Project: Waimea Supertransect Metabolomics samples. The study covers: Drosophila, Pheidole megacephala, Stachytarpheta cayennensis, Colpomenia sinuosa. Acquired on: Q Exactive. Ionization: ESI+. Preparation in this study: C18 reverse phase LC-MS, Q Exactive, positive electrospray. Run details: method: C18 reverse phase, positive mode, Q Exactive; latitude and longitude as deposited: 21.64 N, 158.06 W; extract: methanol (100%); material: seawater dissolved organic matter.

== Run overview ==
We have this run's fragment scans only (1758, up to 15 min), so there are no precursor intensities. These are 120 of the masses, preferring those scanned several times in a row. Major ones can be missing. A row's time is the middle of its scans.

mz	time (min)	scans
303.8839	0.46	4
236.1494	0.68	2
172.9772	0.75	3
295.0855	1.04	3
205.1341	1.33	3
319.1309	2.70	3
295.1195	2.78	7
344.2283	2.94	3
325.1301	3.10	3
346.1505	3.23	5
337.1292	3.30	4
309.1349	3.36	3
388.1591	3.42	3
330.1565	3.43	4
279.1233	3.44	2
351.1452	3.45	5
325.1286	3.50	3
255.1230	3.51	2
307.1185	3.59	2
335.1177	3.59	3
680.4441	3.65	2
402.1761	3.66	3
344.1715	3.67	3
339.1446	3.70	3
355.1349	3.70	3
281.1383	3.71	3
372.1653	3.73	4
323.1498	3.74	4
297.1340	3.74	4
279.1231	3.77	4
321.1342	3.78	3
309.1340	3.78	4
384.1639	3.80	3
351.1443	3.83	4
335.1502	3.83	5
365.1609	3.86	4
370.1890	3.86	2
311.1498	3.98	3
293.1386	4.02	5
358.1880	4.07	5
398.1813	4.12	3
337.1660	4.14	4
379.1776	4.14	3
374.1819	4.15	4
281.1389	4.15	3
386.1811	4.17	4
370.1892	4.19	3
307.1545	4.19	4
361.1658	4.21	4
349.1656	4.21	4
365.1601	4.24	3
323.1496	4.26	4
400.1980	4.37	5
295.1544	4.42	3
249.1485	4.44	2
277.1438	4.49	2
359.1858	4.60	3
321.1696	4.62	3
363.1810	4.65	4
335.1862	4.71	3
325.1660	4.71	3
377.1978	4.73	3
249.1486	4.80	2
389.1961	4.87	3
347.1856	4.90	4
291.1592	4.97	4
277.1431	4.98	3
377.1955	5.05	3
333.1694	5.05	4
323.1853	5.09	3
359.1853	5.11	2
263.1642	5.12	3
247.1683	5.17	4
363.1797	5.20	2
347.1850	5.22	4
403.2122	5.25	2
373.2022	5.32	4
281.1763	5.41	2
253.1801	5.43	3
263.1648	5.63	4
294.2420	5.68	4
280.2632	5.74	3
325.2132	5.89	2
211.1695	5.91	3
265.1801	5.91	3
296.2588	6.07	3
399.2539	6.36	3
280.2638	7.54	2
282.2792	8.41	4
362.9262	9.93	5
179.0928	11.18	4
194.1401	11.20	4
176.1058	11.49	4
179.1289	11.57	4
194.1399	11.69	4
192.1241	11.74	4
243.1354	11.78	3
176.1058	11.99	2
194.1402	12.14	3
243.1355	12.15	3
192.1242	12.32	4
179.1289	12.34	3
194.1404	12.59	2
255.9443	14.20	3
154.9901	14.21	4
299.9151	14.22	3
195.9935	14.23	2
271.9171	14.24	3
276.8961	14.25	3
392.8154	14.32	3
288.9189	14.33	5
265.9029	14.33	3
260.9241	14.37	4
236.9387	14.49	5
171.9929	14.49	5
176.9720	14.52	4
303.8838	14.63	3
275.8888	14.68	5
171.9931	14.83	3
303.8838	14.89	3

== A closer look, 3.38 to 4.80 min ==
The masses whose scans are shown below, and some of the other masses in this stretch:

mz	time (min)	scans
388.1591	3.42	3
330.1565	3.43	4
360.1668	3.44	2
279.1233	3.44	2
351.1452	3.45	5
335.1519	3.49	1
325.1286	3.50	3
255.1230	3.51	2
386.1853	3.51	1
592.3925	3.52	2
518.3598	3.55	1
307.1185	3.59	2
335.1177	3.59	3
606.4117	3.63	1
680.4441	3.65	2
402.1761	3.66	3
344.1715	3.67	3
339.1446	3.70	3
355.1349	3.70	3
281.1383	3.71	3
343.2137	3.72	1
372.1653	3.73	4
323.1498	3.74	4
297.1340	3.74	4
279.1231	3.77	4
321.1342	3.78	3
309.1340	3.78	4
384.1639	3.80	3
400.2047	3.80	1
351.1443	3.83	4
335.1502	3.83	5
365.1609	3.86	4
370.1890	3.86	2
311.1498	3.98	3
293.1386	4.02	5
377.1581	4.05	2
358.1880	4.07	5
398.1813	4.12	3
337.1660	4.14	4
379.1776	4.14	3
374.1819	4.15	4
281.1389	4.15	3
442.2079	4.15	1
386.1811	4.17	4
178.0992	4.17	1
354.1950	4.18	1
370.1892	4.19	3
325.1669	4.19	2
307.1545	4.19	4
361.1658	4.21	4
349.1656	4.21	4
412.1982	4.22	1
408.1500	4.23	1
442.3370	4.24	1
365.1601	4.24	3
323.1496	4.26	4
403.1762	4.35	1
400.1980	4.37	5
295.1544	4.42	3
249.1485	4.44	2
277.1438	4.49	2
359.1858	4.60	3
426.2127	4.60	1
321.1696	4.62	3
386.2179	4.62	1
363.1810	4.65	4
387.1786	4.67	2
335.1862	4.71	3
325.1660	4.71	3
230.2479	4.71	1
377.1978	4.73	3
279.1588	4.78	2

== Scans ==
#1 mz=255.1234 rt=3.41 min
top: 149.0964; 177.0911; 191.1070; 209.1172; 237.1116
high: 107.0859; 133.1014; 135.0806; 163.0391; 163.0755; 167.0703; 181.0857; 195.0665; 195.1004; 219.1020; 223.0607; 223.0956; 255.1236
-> Ion C13H19O5+, likely [M+H]+ of C13H18O5; structure open.
Assigned peaks: 107.0859 C8H11+; 133.1014 C10H13+; 135.0806 C9H11O+; 149.0964 C10H13O+; 163.0755 C10H11O2+ (C3H8O3 lost); 167.0703 C9H11O3+ (C4H8O2 lost); 177.0911 C11H13O2+ (C2H6O3 lost); 181.0857 C10H13O3+ (C3H6O2 lost); 191.1070 C12H15O2+ (CH2O2 + H2O lost); 195.0665 C10H11O4+ (C3H8O lost); 209.1172 C12H17O3+ (CH2O2 lost); 219.1020 C13H15O3+ (2 H2O lost); 255.1236 C13H19O5+ (precursor)

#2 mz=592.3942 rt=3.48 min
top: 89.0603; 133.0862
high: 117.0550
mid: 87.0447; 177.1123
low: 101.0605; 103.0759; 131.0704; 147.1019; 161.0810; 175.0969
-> Tentatively OCCOCCOCCOCCOCCOCCCCOCCOCCOCCOCCOCCOCCO or a related isomer (C26H54O13, [M+NH4]+).
Assigned peaks: 87.0447 C4H7O2+; 89.0603 C4H9O2+; 103.0759 C5H11O2+; 117.0550 C5H9O3+; 131.0704 C6H11O3+; 133.0862 C6H13O3+; 147.1019 C7H15O3+; 177.1123 C8H17O4+

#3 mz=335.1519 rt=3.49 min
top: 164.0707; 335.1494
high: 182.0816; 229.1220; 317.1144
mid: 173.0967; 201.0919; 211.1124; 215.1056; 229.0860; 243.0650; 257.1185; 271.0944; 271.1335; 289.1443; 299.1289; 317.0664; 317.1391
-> Not annotated.

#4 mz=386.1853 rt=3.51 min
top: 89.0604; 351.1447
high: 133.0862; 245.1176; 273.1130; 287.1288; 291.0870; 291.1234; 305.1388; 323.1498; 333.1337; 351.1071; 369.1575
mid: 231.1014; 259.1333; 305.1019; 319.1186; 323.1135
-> Small ions: 89.0604 C4H9O2+. Possible markers: 89.0604 (polyethylene glycol unit).

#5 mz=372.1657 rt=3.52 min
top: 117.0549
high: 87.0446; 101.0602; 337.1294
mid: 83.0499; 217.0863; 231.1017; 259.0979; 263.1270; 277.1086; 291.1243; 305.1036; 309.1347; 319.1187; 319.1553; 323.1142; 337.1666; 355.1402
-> Ion formula probably C17H26NO8+.
Assigned peaks: 83.0499 C5H7O+; 87.0446 C4H7O2+; 101.0602 C5H9O2+; 117.0549 C5H9O3+; 231.1017 C14H15O3+; 259.0979 C15H15O4+; 277.1086 C15H17O5+; 291.1243 C16H19O5+; 305.1036 C16H17O6+; 309.1347 C16H21O6+ (CH5NO2 lost); 319.1187 C17H19O6+ (2 H2O + NH3 lost); 323.1142 C16H19O7+; 337.1294 C17H21O7+ (H2O + NH3 lost); 355.1402 C17H23O8+ (NH3 lost)

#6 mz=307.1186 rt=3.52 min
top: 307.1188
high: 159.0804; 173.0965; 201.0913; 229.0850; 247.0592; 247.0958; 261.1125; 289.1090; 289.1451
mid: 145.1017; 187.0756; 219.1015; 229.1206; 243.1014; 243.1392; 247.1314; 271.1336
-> Ion formula probably C16H19O6+.
Assigned peaks: 145.1017 C11H13+; 159.0804 C11H11O+; 173.0965 C12H13O+; 187.0756 C12H11O2+; 201.0913 C13H13O2+; 219.1015 C13H15O3+ (C3H4O3 lost); 243.1014 C15H15O3+ (CH2O2 + H2O lost); 261.1125 C15H17O4+ (CH2O2 lost); 289.1090 C16H17O5+ (H2O lost); 307.1188 C16H19O6+ (precursor)

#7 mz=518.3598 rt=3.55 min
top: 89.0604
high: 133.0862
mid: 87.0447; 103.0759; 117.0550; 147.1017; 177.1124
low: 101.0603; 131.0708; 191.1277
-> Ranked ion formulas (unconfirmed): C27H53NO6P+, score 0.49. Small ions: 131.0708 C6H11O3+, 117.0550 C5H9O3+, 103.0759 C5H11O2+, 101.0603 C5H9O2+, 89.0604 C4H9O2+, 87.0447 C4H7O2+. Possible markers: 89.0604 (polyethylene glycol unit).

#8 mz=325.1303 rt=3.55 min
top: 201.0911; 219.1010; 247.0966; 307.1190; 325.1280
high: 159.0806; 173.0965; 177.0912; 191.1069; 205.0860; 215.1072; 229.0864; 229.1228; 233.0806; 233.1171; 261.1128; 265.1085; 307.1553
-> Reads as metal adduct ion.

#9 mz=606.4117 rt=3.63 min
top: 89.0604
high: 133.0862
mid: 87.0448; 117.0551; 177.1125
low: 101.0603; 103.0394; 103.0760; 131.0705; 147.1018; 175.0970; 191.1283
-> Ranked ion formulas (unconfirmed): C31H61NO8P+, score 0.33. Small ions: 117.0551 C5H9O3+, 103.0760 C5H11O2+, 89.0604 C4H9O2+, 87.0448 C4H7O2+. Possible markers: 89.0604 (polyethylene glycol unit).

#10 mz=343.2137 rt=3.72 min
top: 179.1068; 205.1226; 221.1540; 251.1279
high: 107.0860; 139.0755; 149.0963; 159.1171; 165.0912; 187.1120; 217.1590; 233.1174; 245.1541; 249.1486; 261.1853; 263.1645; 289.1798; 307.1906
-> Ion C18H31O6+, likely [M+H]+ of C18H30O6; structure open.
Assigned peaks: 107.0860 C8H11+; 139.0755 C8H11O2+; 149.0963 C10H13O+; 159.1171 C12H15+; 165.0912 C10H13O2+; 179.1068 C11H15O2+; 187.1120 C13H15O+; 217.1590 C15H21O+; 221.1540 C14H21O2+; 245.1541 C16H21O2+; 249.1486 C15H21O3+; 261.1853 C17H25O2+; 263.1645 C16H23O3+; 289.1798 C18H25O3+ (3 H2O lost); 307.1906 C18H27O4+ (2 H2O lost)

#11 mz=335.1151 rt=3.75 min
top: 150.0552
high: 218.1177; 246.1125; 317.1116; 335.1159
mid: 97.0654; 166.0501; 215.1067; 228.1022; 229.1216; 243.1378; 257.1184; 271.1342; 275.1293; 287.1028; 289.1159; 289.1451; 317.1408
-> Small ions: 97.0654 C6H9O+.

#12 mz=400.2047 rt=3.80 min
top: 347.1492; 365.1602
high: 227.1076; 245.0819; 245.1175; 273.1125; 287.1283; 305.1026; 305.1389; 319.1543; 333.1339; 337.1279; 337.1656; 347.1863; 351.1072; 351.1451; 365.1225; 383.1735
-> Reads as metal adduct ion.

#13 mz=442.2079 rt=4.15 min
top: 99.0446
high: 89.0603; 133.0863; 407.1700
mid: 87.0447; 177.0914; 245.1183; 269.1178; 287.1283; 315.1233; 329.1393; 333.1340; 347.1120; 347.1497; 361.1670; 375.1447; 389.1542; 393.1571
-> Ion C21H32NO9+, likely [M+NH4]+ of C21H28O9; structure open. This scan alone may not settle the call.
Assigned peaks: 87.0447 C4H7O2+; 89.0603 C4H9O2+; 99.0446 C5H7O2+; 133.0863 C6H13O3+; 177.0914 C11H13O2+; 245.1183 C15H17O3+; 315.1233 C18H19O5+; 329.1393 C19H21O5+; 333.1340 C18H21O6+; 347.1497 C19H23O6+; 361.1670 C20H25O6+; 375.1447 C20H23O7+; 393.1571 C20H25O8+; 407.1700 C21H27O8+ (H2O + NH3 lost)

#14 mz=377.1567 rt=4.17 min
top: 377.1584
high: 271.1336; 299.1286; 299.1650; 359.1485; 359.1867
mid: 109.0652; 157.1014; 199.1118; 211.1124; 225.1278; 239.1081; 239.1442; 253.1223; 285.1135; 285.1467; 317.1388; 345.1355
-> Ion formula probably C18H26NaO7+. This ion alone may not settle the call.
Assigned peaks: 109.0652 C7H9O+; 157.1014 C12H13+; 199.1118 C14H15O+; 211.1124 C15H15O+; 225.1278 C16H17O+; 239.1081 C16H15O2+; 239.1442 C17H19O+; 253.1223 C17H17O2+; 271.1336 C17H19O3+; 285.1135 C17H17O4+; 285.1467 C16H22NaO3+ (C2H4O4 lost); 299.1286 C18H19O4+; 359.1485 C18H24NaO6+ (H2O lost); 377.1584 C18H26NaO7+ (precursor)

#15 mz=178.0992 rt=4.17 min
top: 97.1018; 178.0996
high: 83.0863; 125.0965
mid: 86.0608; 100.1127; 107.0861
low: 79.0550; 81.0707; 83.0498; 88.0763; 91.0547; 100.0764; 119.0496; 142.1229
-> Tentatively 8-chlorooctanamide, NC(=O)CCCCCCCCl (C8H16ClNO, [M+H]+). Class: Fatty Acyls.
Assigned peaks: 79.0550 C6H7+; 81.0707 C6H9+; 83.0863 C6H11+ (C2H6ClNO lost); 86.0608 C4H8NO+ (C4H9Cl lost); 97.1018 C7H13+ (CH4ClNO lost); 100.0764 C5H10NO+ (C3H7Cl lost); 100.1127 C6H14N+ (C2H3ClO lost); 142.1229 C8H16NO+ (HCl lost); 178.0996 C8H17ClNO+ (precursor)
Candidates for C8H16ClNO [M+H]+, with the chance of each: 8-chlorooctanamide, NC(=O)CCCCCCCCl 0.64; something else 0.36

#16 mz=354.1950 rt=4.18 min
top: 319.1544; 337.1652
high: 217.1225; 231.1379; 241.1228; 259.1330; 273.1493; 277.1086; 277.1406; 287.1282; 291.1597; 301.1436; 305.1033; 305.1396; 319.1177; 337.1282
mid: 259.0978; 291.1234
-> Unknown.

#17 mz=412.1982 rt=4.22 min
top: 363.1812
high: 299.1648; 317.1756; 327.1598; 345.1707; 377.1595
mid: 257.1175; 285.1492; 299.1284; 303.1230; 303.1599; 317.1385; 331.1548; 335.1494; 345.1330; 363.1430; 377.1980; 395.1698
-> Ion C20H30NO8+, likely [M+NH4]+ of C20H26O8; structure open.
Assigned peaks: 285.1492 C18H21O3+; 299.1284 C18H19O4+; 299.1648 C19H23O3+; 303.1230 C17H19O5+; 303.1599 C18H23O4+; 317.1385 C18H21O5+; 317.1756 C19H25O4+ (CH5NO4 lost); 331.1548 C19H23O5+; 335.1494 C18H23O6+ (C2H7NO2 lost); 345.1330 C19H21O6+; 377.1595 C20H25O7+ (H2O + NH3 lost); 395.1698 C20H27O8+ (NH3 lost)

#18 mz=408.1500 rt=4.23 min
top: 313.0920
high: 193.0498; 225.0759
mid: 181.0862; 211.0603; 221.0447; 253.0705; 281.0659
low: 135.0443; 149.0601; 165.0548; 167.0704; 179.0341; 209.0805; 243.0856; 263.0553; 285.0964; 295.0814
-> Ion formula probably C16H26NO11+.
Assigned peaks: 135.0443 C8H7O2+; 149.0601 C9H9O2+; 165.0548 C9H9O3+; 167.0704 C9H11O3+; 179.0341 C9H7O4+; 181.0862 C10H13O3+; 193.0498 C10H9O4+; 211.0603 C10H11O5+; 221.0447 C11H9O5+; 225.0759 C11H13O5+; 263.0553 C13H11O6+; 281.0659 C13H13O7+; 295.0814 C14H15O7+; 313.0920 C14H17O8+

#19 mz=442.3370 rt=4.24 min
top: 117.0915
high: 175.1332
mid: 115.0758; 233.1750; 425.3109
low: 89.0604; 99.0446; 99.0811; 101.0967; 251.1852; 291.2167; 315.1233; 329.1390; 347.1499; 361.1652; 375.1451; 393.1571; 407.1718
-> Likely PPG (7), CC(O)COC(C)COC(C)COC(C)COC(C)COC(C)COC(C)CO or a close isomer (C21H44O8, [M+NH4]+). Class: Organooxygen compounds.
Assigned peaks: 99.0446 C5H7O2+; 99.0811 C6H11O+; 101.0967 C6H13O+; 115.0758 C6H11O2+; 117.0915 C6H13O2+; 175.1332 C9H19O3+; 233.1750 C12H25O4+; 425.3109 C21H45O8+ (NH3 lost)
Candidates for C21H44O8 [M+NH4]+, with the chance of each: PPG (7), CC(O)COC(C)COC(C)COC(C)COC(C)COC(C)COC(C)CO 0.10; something else 0.90

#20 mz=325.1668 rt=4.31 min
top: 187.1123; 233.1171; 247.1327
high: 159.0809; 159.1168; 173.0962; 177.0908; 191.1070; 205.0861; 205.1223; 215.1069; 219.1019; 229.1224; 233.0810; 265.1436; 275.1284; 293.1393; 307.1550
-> Ion C17H25O6+, likely [M+H]+ of C17H24O6; structure open.
Assigned peaks: 159.0809 C11H11O+; 159.1168 C12H15+; 173.0962 C12H13O+; 177.0908 C11H13O2+; 187.1123 C13H15O+; 191.1070 C12H15O2+; 205.0861 C12H13O3+; 205.1223 C13H17O2+; 215.1069 C14H15O2+; 219.1019 C13H15O3+; 229.1224 C15H17O2+; 233.1171 C14H17O3+ (C3H8O3 lost); 247.1327 C15H19O3+ (C2H6O3 lost); 265.1436 C15H21O4+ (C2H4O2 lost); 275.1284 C16H19O4+; 293.1393 C16H21O5+ (CH4O lost); 307.1550 C17H23O5+ (H2O lost)

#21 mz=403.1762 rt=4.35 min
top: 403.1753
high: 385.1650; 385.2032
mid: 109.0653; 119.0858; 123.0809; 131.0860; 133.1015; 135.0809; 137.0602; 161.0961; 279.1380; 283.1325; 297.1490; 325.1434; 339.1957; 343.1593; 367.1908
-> Composition C22H27O7+; not identified further.
Assigned peaks: 109.0653 C7H9O+; 119.0858 C9H11+; 123.0809 C8H11O+; 131.0860 C10H11+; 133.1015 C10H13+; 135.0809 C9H11O+; 137.0602 C8H9O2+; 161.0961 C11H13O+; 279.1380 C19H19O2+; 297.1490 C19H21O3+; 325.1434 C20H21O4+ (C2H6O3 lost); 385.1650 C22H25O6+ (H2O lost); 403.1753 C22H27O7+ (precursor)

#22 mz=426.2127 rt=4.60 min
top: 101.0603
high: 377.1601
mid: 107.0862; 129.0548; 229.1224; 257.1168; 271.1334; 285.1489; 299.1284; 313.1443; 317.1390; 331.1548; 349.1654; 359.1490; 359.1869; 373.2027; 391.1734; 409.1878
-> Ion C21H32NO8+, likely [M+NH4]+ of C21H28O8; structure open.
Assigned peaks: 101.0603 C5H9O2+; 107.0862 C8H11+; 129.0548 C6H9O3+; 229.1224 C15H17O2+; 285.1489 C18H21O3+; 299.1284 C18H19O4+; 313.1443 C19H21O4+; 317.1390 C18H21O5+; 331.1548 C19H23O5+; 349.1654 C19H25O6+ (C2H7NO2 lost); 359.1490 C20H23O6+; 377.1601 C20H25O7+; 409.1878 C21H29O8+ (NH3 lost)

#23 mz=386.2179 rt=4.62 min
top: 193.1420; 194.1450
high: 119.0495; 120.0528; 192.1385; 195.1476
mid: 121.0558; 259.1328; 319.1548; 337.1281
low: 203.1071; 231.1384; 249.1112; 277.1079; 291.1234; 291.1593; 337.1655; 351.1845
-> Composition C19H32NO7+; not identified further. This scan alone may not settle the call.

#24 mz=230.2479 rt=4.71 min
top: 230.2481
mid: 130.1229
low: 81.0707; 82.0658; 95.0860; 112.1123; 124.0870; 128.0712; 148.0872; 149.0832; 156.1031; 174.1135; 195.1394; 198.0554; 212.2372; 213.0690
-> Ion C14H32NO+, likely [M+H]+ of C14H31NO; structure open.
Assigned peaks: 95.0860 C7H11+; 112.1123 C7H14N+; 130.1229 C7H16NO+; 212.2372 C14H30N+ (H2O lost); 230.2481 C14H32NO+ (precursor)

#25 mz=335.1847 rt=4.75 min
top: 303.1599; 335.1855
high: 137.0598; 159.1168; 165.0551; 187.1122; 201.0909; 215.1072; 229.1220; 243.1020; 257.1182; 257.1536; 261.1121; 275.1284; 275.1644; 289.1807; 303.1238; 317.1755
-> Composition C19H27O5+; not identified further.
Assigned peaks: 137.0598 C8H9O2+; 159.1168 C12H15+; 165.0551 C9H9O3+; 187.1122 C13H15O+; 201.0909 C13H13O2+; 215.1072 C14H15O2+; 257.1182 C16H17O3+; 257.1536 C17H21O2+ (C2H6O3 lost); 261.1121 C15H17O4+ (C4H10O lost); 275.1284 C16H19O4+ (C3H8O lost); 275.1644 C17H23O3+ (C2H4O2 lost); 289.1807 C18H25O3+ (CH2O2 lost); 303.1599 C18H23O4+ (CH4O lost); 317.1755 C19H25O4+ (H2O lost); 335.1855 C19H27O5+ (precursor)

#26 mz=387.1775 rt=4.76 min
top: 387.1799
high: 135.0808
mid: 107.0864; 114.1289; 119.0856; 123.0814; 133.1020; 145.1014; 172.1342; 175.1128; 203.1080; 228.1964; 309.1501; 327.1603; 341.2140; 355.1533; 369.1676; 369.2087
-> Ion C20H28NaO6+, likely [M+Na]+ of C20H28O6; structure open.
Assigned peaks: 107.0864 C8H11+; 119.0856 C9H11+; 123.0814 C8H11O+; 133.1020 C10H13+; 135.0808 C9H11O+; 145.1014 C11H13+; 175.1128 C12H15O+; 203.1080 C13H15O2+; 309.1501 C20H21O3+; 327.1603 C20H23O4+; 355.1533 C19H24NaO5+ (CH4O lost); 369.1676 C20H26NaO5+ (H2O lost); 387.1799 C20H28NaO6+ (precursor)

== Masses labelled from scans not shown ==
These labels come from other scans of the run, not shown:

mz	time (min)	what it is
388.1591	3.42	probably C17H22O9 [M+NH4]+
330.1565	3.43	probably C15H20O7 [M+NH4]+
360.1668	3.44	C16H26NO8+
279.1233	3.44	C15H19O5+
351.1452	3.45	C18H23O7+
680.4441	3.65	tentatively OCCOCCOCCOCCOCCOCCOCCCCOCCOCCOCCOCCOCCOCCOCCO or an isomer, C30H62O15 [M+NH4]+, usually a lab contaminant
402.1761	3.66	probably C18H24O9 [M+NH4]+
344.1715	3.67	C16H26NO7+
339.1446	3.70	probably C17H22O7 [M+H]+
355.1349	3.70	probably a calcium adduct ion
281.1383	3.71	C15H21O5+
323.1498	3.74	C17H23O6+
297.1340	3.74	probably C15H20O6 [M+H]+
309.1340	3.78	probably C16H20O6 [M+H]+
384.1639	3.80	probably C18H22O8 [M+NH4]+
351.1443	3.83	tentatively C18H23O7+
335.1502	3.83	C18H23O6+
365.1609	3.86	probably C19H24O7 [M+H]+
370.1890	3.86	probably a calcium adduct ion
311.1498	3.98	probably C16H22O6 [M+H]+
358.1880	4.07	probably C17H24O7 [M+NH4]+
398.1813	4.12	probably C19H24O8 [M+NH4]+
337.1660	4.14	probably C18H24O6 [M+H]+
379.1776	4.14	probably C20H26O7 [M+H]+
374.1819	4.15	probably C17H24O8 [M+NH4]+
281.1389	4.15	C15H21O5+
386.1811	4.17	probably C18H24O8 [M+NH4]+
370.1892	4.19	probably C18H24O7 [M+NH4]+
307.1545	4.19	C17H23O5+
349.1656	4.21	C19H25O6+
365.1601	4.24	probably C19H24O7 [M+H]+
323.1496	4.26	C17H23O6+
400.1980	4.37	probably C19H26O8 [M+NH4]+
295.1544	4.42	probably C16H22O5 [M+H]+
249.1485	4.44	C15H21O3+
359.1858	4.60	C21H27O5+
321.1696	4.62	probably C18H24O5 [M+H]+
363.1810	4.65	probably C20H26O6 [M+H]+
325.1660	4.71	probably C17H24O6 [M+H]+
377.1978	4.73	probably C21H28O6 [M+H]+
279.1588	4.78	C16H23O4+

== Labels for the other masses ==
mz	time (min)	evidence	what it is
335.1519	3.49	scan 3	unlabelled
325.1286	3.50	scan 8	probably a metal adduct ion
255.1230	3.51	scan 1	probably C13H18O5 [M+H]+
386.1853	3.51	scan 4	unlabelled
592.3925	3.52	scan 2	tentatively OCCOCCOCCOCCOCCOCCCCOCCOCCOCCOCCOCCOCCO or an isomer, C26H54O13 [M+NH4]+, usually a lab contaminant
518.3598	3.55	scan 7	unlabelled
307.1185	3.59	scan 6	tentatively C16H19O6+
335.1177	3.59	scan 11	unlabelled
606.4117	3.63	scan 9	unlabelled
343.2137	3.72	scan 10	probably C18H30O6 [M+H]+
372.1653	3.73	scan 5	tentatively C17H26NO8+
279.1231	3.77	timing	probably [M+H-H2O]+ of the molecule that gives 297.1340 (C15H20O6)
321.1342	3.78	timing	probably [M+H-H2O]+ of the molecule that gives 339.1446 (C17H22O7)
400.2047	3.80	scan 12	probably a metal adduct ion
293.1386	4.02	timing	probably [M+H-H2O]+ of the molecule that gives 311.1498 (C16H22O6)
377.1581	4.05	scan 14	tentatively C18H26NaO7+
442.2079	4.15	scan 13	probably C21H28O9 [M+NH4]+
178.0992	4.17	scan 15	tentatively 8-chlorooctanamide, C8H16ClNO [M+H]+
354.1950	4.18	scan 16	unlabelled
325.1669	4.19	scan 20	probably C17H24O6 [M+H]+
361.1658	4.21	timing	probably [M+H-H2O]+ of the molecule that gives 379.1776 (C20H26O7)
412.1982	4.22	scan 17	probably C20H26O8 [M+NH4]+
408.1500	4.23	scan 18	tentatively C16H26NO11+
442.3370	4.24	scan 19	likely PPG (7) or an isomer, C21H44O8 [M+NH4]+, usually a lab contaminant
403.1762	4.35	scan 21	C22H27O7+
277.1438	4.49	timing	probably [M+H-H2O]+ of the molecule that gives 295.1544 (C16H22O5)
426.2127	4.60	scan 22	probably C21H28O8 [M+NH4]+
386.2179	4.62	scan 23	probably C19H32NO7+
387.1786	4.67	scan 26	probably C20H28O6 [M+Na]+
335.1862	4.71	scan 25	C19H27O5+
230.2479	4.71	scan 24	probably C14H31NO [M+H]+

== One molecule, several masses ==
- At 3.70 min, 2 masses probably come from one molecule, C17H22O7: 339.1446 [M+H]+ and 321.1342 [M+H-H2O]+.
- At 3.74 min, 2 masses probably come from one molecule, C15H20O6: 297.1340 [M+H]+ and 279.1231 [M+H-H2O]+.
- At 3.98 min, 2 masses probably come from one molecule, C16H22O6: 311.1498 [M+H]+ and 293.1386 [M+H-H2O]+.
- At 4.14 min, 2 masses probably come from one molecule, C20H26O7: 379.1776 [M+H]+ and 361.1658 [M+H-H2O]+.
- At 4.42 min, 2 masses probably come from one molecule, C16H22O5: 295.1544 [M+H]+ and 277.1438 [M+H-H2O]+.